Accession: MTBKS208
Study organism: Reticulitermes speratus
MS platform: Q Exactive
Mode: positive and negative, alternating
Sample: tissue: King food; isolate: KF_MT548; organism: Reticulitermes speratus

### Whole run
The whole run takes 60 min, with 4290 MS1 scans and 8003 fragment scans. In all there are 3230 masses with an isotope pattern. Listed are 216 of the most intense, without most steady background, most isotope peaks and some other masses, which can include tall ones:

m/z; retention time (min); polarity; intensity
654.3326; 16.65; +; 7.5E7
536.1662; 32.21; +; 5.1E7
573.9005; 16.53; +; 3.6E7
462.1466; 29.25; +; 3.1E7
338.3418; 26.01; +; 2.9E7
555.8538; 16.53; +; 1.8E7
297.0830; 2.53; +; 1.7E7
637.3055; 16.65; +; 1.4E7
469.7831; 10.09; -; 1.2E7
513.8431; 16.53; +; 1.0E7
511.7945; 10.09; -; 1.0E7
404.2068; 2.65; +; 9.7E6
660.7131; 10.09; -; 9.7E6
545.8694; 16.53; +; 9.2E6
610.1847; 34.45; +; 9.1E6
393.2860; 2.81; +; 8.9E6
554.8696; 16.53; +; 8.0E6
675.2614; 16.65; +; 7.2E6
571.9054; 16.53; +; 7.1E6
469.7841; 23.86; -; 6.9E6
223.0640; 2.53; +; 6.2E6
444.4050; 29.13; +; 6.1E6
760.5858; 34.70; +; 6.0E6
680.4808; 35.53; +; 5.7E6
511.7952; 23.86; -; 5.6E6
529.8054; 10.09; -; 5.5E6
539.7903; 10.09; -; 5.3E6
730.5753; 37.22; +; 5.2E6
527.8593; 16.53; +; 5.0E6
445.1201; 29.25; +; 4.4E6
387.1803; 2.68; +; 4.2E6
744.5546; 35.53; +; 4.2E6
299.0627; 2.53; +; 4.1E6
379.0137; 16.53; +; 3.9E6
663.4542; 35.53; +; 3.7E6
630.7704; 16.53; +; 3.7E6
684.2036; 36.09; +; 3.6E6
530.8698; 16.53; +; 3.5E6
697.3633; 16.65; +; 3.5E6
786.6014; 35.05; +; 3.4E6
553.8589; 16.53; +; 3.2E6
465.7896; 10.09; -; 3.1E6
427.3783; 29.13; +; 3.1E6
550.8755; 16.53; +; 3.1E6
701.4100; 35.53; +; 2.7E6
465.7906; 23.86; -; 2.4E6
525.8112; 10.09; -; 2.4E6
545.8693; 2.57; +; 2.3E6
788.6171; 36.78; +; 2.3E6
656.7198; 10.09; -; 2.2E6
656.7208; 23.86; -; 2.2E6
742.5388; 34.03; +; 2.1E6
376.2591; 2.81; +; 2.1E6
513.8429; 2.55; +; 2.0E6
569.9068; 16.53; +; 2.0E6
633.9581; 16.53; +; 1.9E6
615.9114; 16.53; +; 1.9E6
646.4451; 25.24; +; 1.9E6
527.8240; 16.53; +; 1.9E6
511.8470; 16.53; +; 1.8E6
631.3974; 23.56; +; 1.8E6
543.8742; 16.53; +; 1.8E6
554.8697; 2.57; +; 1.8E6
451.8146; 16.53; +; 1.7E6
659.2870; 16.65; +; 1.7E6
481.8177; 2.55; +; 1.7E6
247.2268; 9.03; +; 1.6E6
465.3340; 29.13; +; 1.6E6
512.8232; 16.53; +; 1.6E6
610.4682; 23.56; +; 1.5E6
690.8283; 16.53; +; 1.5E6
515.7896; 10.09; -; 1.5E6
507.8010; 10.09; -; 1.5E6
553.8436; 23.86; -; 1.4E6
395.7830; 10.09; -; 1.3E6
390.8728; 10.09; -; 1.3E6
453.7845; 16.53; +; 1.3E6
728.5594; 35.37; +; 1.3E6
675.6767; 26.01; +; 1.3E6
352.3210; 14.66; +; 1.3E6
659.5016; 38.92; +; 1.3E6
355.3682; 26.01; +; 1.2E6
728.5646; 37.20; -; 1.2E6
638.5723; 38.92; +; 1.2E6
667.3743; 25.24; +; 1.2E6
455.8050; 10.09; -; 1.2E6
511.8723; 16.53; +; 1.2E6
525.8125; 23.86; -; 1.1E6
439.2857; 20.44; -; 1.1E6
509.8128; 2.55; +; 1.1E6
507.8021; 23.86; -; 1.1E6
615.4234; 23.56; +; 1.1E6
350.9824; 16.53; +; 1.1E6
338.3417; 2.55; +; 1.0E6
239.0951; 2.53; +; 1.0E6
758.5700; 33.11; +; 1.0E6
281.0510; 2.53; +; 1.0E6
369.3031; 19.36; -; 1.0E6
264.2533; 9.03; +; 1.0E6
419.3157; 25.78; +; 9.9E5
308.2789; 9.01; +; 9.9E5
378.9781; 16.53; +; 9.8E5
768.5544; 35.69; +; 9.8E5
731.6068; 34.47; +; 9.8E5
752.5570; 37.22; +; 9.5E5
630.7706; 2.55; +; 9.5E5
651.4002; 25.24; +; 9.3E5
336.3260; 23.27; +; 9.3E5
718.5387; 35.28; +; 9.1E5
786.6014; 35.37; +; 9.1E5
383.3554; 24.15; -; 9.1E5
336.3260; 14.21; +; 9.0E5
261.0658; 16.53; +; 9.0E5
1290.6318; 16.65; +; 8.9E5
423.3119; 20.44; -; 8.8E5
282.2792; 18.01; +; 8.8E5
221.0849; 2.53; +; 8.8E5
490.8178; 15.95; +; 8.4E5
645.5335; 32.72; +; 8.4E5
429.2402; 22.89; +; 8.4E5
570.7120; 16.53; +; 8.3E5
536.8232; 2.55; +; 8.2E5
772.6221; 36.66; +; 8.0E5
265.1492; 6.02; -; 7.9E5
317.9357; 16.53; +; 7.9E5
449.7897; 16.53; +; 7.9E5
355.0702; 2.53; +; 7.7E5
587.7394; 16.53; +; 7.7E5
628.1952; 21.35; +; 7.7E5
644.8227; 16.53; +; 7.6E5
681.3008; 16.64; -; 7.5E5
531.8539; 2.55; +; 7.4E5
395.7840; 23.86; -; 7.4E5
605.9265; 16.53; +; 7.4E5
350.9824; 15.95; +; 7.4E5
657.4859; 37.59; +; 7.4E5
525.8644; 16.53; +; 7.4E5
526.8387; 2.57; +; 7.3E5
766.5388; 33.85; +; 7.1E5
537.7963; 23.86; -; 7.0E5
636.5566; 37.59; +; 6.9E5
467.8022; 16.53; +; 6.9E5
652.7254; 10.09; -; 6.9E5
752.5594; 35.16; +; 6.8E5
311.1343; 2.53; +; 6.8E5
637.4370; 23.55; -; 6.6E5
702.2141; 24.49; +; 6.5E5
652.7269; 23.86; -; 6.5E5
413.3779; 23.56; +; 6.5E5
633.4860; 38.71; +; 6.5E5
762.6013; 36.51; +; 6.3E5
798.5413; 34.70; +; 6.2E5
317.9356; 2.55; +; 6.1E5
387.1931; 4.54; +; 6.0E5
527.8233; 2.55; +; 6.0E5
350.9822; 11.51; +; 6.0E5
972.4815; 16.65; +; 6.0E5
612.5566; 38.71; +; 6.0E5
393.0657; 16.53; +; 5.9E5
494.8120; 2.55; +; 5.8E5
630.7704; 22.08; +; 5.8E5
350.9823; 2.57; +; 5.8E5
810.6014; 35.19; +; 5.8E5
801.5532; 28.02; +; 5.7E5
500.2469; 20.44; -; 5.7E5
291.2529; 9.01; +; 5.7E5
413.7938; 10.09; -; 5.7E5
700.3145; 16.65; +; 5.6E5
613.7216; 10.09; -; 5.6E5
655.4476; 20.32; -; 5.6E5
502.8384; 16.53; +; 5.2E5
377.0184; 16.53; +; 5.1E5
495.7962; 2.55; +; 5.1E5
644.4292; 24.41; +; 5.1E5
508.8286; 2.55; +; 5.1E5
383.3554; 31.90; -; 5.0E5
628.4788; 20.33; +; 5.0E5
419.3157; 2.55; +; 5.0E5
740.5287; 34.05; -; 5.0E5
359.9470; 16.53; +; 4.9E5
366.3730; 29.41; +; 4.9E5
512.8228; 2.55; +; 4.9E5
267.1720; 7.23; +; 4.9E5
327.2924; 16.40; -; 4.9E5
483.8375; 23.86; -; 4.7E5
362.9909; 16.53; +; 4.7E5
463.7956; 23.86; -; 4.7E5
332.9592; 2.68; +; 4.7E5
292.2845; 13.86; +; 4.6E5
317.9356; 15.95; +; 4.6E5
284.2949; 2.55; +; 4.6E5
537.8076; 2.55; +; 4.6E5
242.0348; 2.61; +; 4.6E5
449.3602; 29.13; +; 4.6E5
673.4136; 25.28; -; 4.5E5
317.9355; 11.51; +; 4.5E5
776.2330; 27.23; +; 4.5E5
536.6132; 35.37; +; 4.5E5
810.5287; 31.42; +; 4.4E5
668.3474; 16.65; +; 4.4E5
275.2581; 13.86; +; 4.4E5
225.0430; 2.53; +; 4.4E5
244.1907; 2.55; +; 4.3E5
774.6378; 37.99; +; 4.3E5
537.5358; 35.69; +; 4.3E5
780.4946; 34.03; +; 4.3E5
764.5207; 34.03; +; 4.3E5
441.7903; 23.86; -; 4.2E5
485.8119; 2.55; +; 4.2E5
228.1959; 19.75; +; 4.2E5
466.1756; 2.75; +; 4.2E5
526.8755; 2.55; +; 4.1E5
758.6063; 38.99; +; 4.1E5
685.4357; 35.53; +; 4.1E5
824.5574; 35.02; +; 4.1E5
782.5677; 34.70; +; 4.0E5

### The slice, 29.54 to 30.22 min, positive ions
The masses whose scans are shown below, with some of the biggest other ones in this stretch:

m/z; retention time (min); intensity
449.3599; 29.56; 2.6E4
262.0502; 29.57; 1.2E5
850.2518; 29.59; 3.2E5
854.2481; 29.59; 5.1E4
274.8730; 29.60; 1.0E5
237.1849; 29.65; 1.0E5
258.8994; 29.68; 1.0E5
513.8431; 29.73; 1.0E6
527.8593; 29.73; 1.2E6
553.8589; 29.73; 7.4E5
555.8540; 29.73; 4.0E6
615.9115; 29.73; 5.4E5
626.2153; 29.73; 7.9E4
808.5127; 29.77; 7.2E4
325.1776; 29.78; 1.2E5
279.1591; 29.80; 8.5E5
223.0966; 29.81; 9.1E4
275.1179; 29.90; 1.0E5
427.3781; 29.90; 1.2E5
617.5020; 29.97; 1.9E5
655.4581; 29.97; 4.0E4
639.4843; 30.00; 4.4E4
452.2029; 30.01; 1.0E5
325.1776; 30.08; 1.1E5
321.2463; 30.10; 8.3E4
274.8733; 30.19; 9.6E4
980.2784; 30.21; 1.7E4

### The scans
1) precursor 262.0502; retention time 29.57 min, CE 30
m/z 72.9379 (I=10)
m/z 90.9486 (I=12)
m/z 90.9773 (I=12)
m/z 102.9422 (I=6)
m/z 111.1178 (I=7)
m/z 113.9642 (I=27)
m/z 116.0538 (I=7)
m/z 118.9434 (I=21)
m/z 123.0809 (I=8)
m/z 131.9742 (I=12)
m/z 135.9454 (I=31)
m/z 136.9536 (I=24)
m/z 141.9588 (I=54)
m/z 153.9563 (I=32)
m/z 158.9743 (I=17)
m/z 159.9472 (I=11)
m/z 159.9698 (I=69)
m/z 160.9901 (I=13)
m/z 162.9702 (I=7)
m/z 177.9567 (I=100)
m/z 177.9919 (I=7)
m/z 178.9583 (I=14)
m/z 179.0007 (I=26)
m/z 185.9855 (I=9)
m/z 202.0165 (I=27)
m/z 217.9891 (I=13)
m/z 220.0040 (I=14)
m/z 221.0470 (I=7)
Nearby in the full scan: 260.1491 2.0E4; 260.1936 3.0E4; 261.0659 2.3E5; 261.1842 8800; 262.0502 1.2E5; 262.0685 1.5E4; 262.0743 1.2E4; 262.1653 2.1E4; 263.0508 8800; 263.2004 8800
Reads as inorganic or metal-containing ion. Confidence 0.80.

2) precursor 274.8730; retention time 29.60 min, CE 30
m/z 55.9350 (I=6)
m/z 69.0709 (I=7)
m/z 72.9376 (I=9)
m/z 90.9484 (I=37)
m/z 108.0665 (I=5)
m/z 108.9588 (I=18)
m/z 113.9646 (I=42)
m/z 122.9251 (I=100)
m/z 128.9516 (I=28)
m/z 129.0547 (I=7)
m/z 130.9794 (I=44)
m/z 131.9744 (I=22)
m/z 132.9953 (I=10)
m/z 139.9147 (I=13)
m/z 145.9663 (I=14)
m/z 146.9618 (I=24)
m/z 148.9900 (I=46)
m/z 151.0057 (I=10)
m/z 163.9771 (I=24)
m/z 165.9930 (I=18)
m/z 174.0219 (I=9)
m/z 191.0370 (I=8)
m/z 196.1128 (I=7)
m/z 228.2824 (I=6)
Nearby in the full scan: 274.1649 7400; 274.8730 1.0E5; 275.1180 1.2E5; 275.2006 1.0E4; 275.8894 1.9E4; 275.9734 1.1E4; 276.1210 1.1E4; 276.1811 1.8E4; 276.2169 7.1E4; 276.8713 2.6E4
Reads as inorganic or metal-containing ion. Confidence 0.80. The spectrum may be mixed.

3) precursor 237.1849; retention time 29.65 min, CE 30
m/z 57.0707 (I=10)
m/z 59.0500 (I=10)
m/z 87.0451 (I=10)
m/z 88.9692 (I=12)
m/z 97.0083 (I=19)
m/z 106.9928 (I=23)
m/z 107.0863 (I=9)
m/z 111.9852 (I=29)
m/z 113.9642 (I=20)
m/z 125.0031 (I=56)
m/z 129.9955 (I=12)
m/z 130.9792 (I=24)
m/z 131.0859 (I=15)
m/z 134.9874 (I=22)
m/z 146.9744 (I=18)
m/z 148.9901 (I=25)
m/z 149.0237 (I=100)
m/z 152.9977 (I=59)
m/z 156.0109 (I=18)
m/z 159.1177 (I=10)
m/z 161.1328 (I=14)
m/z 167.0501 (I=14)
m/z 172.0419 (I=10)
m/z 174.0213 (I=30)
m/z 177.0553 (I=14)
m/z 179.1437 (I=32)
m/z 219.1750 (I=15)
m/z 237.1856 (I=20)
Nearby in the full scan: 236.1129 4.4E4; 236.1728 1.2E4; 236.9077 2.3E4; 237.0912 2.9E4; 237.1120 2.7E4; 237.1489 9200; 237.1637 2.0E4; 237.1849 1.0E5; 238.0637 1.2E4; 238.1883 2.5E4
Tentative composition C15H25O2+. The call may need more than this one scan. Much of the strong signal is not assigned to this ion. The spectrum may be mixed.

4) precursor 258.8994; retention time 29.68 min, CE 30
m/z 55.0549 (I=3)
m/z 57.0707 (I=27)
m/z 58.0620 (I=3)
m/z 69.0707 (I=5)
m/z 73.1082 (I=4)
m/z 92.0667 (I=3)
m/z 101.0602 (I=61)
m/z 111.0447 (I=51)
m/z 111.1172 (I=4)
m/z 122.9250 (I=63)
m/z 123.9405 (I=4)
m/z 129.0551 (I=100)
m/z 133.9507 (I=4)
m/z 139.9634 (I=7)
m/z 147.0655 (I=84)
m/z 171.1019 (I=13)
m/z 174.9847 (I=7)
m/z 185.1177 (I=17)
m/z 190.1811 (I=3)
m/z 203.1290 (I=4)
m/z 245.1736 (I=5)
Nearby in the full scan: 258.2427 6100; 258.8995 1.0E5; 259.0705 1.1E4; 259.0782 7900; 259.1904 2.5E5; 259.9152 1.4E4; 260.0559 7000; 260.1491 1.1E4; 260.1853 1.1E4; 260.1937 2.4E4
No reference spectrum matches. Formula: undetermined. The spectrum may be mixed.

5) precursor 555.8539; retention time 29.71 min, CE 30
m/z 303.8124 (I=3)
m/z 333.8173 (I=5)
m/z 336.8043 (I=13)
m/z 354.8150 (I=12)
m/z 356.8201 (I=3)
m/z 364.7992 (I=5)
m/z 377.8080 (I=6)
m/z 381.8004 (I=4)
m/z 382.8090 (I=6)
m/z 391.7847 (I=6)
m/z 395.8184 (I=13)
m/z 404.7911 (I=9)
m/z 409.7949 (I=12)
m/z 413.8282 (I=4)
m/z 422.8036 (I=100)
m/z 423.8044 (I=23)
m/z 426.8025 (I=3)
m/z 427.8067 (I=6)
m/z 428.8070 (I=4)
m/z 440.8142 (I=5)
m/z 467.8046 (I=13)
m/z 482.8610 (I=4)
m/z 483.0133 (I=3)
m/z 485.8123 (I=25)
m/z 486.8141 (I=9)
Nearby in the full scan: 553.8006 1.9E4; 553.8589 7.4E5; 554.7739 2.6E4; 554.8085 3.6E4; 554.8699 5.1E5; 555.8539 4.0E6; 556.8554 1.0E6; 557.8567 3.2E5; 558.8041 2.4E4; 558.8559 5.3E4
Reads as inorganic or metal-containing ion. Confidence 0.80.

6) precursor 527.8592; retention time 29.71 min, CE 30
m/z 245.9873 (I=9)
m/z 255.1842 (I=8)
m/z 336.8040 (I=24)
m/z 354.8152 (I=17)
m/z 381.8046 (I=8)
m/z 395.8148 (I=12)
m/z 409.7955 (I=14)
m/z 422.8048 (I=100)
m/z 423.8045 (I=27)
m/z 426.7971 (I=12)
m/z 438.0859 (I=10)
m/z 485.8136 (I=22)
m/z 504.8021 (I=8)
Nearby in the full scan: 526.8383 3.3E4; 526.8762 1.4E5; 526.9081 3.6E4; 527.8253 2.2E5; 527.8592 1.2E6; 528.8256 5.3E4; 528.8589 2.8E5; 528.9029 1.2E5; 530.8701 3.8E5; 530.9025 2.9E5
Reads as inorganic or metal-containing ion. Confidence 0.80.

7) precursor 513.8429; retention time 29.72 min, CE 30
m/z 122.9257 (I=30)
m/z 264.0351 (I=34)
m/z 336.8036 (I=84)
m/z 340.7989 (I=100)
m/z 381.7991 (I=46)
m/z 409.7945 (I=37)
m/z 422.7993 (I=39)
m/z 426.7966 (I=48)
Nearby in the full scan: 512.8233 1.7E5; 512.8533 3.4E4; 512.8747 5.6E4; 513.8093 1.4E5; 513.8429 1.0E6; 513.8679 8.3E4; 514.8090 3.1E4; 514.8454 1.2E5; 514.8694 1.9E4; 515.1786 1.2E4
Reads as inorganic or metal-containing ion. Confidence 0.65.

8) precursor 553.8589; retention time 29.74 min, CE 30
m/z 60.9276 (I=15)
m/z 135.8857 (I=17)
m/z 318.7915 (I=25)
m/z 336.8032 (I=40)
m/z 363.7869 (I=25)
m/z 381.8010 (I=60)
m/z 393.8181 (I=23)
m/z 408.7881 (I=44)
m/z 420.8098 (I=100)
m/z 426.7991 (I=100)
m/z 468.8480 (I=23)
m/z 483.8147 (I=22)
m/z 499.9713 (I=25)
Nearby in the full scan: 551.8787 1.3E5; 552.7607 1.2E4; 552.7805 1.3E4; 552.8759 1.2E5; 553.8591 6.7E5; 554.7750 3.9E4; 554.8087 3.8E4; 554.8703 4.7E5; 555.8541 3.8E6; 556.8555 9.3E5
Reads as inorganic or metal-containing ion. Confidence 0.80.

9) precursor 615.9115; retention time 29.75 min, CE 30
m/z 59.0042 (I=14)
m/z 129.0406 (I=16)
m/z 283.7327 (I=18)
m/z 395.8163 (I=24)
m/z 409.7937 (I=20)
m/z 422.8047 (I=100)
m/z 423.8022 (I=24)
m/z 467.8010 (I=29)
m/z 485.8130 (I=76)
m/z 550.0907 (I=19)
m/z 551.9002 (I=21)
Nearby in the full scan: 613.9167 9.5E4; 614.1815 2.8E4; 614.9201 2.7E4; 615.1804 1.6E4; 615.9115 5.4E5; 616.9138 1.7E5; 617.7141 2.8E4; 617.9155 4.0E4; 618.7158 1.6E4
Reads as inorganic or metal-containing ion. Confidence 0.80.

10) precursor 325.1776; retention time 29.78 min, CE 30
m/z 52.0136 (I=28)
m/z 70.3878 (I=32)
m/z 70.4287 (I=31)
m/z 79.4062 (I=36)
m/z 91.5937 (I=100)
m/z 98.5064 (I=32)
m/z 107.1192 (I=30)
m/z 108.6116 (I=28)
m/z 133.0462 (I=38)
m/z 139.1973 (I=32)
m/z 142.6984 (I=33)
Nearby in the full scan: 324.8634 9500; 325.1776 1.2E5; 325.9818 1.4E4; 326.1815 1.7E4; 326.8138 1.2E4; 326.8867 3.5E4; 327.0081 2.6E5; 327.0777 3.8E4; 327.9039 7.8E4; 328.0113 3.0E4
Ion formula C16H30KO4+; adduct and structure open. Another ion of the same compound would help confirm this. Much of the strong signal is not assigned to this ion.

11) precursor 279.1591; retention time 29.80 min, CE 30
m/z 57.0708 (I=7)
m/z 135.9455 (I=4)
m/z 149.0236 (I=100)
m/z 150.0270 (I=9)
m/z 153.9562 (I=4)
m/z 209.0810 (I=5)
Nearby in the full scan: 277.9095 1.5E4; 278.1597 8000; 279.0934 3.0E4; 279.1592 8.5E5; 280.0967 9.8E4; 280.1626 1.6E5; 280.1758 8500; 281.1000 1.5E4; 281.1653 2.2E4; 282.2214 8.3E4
[M+H]+ of C16H22O4; a weak lead is Dibutyl phthalate, CCCCOC(=O)c1ccccc1C(=O)OCCCC or something close to it. Confidence 0.55. Likely class: Benzene and substituted derivatives.
Annotated peaks:
  m/z 57.0708 C4H9+
  m/z 149.0236 C8H5O3+ loss of C8H18O
  m/z 209.0810 C11H13O4+ loss of C5H10

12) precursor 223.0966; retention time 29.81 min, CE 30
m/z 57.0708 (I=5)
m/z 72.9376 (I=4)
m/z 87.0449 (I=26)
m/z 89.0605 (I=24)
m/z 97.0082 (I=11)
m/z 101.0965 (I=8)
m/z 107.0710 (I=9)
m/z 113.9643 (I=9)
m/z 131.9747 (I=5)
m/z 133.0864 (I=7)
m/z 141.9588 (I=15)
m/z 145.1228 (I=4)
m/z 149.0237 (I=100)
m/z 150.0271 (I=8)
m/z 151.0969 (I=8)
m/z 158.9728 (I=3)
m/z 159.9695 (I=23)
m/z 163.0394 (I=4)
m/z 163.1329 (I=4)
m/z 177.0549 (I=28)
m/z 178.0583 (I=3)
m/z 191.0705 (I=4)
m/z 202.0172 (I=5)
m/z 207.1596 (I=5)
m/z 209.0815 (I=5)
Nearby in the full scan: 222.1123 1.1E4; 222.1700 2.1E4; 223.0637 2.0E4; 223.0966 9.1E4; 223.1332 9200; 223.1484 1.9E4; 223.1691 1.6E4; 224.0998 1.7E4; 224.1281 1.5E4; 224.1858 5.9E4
Likely Diethyl phthalate, CCOC(=O)c1ccccc1C(=O)OCC (C12H14O4, [M+H]+). Confidence 0.84. Likely class: Benzene and substituted derivatives.
Chance of each structure for C12H14O4 [M+H]+:
  Diethyl phthalate, CCOC(=O)c1ccccc1C(=O)OCC, p=0.84
  none of these, p=0.16
Annotated peaks:
  m/z 57.0708 C4H9+ loss of C8H6O4
  m/z 87.0449 C4H7O2+ loss of C8H8O2
  m/z 89.0605 C4H9O2+ loss of C8H6O2
  m/z 107.0710 C4H11O3+ loss of C8H4O
  m/z 149.0237 C8H5O3+ loss of C4H10O
  m/z 163.0394 C9H7O3+ loss of C3H8O
  m/z 177.0549 C10H9O3+ loss of C2H6O
  m/z 209.0815 C11H13O4+ loss of CH2

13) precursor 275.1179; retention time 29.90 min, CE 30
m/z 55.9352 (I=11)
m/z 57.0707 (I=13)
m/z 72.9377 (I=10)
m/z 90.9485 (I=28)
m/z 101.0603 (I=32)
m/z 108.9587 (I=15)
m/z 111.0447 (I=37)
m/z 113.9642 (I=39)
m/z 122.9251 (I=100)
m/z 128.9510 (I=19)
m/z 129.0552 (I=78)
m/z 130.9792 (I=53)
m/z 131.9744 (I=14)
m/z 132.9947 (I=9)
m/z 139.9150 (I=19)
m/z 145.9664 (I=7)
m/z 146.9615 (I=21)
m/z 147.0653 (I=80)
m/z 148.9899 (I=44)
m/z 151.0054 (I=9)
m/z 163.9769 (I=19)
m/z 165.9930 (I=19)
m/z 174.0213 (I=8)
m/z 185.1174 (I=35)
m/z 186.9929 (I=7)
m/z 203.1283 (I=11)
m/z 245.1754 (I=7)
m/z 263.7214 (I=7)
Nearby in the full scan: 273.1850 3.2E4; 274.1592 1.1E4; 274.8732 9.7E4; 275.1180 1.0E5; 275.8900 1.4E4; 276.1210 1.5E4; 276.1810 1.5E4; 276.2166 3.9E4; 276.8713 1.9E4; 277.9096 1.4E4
Probably not a sample metabolite as such: iron adduct ion, FeC12H24N2Na+. Confidence 0.88. The spectrum may be mixed.

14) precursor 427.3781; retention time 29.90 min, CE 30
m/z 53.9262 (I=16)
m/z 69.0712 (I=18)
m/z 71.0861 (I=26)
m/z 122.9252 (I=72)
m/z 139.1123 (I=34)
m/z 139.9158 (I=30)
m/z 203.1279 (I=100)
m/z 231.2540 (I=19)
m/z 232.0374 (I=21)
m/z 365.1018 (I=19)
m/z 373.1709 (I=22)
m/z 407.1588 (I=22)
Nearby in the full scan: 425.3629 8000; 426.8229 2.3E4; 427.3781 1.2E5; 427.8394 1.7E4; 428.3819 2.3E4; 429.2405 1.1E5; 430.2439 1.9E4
Ion formula C26H51O4+; adduct and structure open. Much of the strong signal is not assigned to this ion.

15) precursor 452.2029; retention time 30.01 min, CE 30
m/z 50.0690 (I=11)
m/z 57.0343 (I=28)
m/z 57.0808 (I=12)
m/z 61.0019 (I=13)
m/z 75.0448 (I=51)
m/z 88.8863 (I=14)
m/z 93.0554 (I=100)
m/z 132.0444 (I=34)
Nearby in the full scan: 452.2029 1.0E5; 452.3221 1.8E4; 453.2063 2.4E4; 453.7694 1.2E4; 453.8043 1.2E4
Ion C21H30N3O8+, likely [M+NH4]+ of C21H26N2O8; structure open. Confidence 0.88. Likely class: Benzene and substituted derivatives. This scan alone may not settle the call.
Chance of each structure for C21H26N2O8 [M+NH4]+:
  O=C(Nc1ccc(Cc2ccc(NC(=O)OCC(O)CO)cc2)cc1)OCC(O)CO (in silico), p=0.17
  O=C(Nc1ccc(Cc2ccc(NC(=O)OC(CO)CO)cc2)cc1)OC(CO)CO, p=0.05
  none of these, p=0.78
Annotated peaks:
  m/z 57.0343 C3H5O+
  m/z 75.0448 C3H7O2+
  m/z 93.0554 C3H9O3+
  m/z 132.0444 C8H6NO+

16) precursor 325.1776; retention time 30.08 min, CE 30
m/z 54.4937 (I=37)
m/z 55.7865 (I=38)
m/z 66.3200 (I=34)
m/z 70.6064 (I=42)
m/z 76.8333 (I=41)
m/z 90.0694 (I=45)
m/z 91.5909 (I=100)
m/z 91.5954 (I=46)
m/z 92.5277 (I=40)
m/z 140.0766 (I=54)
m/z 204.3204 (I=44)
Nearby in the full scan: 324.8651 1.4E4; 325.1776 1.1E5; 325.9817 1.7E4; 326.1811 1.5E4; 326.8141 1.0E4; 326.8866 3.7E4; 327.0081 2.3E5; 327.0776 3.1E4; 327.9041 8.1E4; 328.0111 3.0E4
Ion formula C16H30KO4+; adduct and structure open. Another ion of the same compound would help confirm this. Much of the strong signal is not assigned to this ion.

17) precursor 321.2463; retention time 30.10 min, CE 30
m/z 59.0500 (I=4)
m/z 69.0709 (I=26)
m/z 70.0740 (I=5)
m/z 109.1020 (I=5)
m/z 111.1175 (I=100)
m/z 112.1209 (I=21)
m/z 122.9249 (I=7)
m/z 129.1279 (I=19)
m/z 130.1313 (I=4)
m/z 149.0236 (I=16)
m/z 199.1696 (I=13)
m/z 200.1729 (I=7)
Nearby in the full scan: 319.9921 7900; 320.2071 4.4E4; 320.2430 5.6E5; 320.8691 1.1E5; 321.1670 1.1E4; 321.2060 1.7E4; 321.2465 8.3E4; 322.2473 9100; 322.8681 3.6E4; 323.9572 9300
Ion C16H34NO5+, likely [M+NH4]+ of C16H30O5; structure open. What was isolated is the M+1 isotope of that ion. Confidence 0.89. The spectrum may be mixed.

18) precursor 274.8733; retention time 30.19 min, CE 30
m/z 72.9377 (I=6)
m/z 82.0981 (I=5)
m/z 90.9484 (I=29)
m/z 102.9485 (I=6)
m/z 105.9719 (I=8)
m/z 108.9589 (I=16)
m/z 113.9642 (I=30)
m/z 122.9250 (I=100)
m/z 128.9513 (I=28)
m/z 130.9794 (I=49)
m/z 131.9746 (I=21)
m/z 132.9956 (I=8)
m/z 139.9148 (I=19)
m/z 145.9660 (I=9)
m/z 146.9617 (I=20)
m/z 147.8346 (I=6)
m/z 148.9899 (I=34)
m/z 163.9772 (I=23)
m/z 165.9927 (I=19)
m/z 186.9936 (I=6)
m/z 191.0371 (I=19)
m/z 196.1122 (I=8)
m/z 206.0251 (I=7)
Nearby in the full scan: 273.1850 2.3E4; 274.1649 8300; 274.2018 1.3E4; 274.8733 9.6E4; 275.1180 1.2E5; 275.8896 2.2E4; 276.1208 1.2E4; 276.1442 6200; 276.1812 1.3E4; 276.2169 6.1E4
Reads as inorganic or metal-containing ion. Confidence 0.80. The spectrum may be mixed.

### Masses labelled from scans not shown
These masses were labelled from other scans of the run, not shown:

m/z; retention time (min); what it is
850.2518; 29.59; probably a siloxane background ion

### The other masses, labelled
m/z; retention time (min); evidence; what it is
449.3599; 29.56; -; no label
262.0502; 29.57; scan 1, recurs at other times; probably an inorganic or metal-containing ion (perhaps background, or a peak's tail)
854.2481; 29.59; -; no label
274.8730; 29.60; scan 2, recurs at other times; probably an inorganic or metal-containing ion (perhaps background, or a peak's tail)
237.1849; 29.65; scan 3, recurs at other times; tentatively C15H25O2+ (the spectrum may be mixed) (perhaps background, or a peak's tail)
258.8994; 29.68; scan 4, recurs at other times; no label (perhaps background, or a peak's tail)
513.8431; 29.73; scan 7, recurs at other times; probably an inorganic or metal-containing ion (perhaps background, or a peak's tail)
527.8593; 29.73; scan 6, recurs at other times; probably an inorganic or metal-containing ion (perhaps background, or a peak's tail)
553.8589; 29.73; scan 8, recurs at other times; probably an inorganic or metal-containing ion (perhaps background, or a peak's tail)
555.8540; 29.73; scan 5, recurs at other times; probably an inorganic or metal-containing ion (perhaps background, or a peak's tail)
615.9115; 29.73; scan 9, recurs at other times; probably an inorganic or metal-containing ion (perhaps background, or a peak's tail)
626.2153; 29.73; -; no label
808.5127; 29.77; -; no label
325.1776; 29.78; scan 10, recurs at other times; probably C16H30KO4+ (the spectrum may be mixed) (perhaps background, or a peak's tail)
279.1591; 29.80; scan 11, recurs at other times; tentatively Dibutyl phthalate or an isomer, C16H22O4 [M+H]+, usually a lab contaminant (perhaps background, or a peak's tail)
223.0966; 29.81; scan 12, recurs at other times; likely Diethyl phthalate, C12H14O4 [M+H]+, usually a lab contaminant (perhaps background, or a peak's tail)
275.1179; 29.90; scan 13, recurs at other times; probably an iron adduct ion (perhaps background, or a peak's tail)
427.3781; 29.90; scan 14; probably C26H51O4+ (the spectrum may be mixed)
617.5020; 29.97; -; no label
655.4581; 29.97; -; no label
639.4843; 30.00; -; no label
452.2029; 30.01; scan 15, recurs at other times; probably C21H26N2O8 [M+NH4]+ (perhaps background, or a peak's tail)
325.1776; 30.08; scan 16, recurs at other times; probably C16H30KO4+ (the spectrum may be mixed) (perhaps background, or a peak's tail)
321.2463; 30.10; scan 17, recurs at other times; perhaps an isotope peak of C16H34NO5+ (perhaps background, or a peak's tail)
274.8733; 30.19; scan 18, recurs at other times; probably an inorganic or metal-containing ion (perhaps background, or a peak's tail)
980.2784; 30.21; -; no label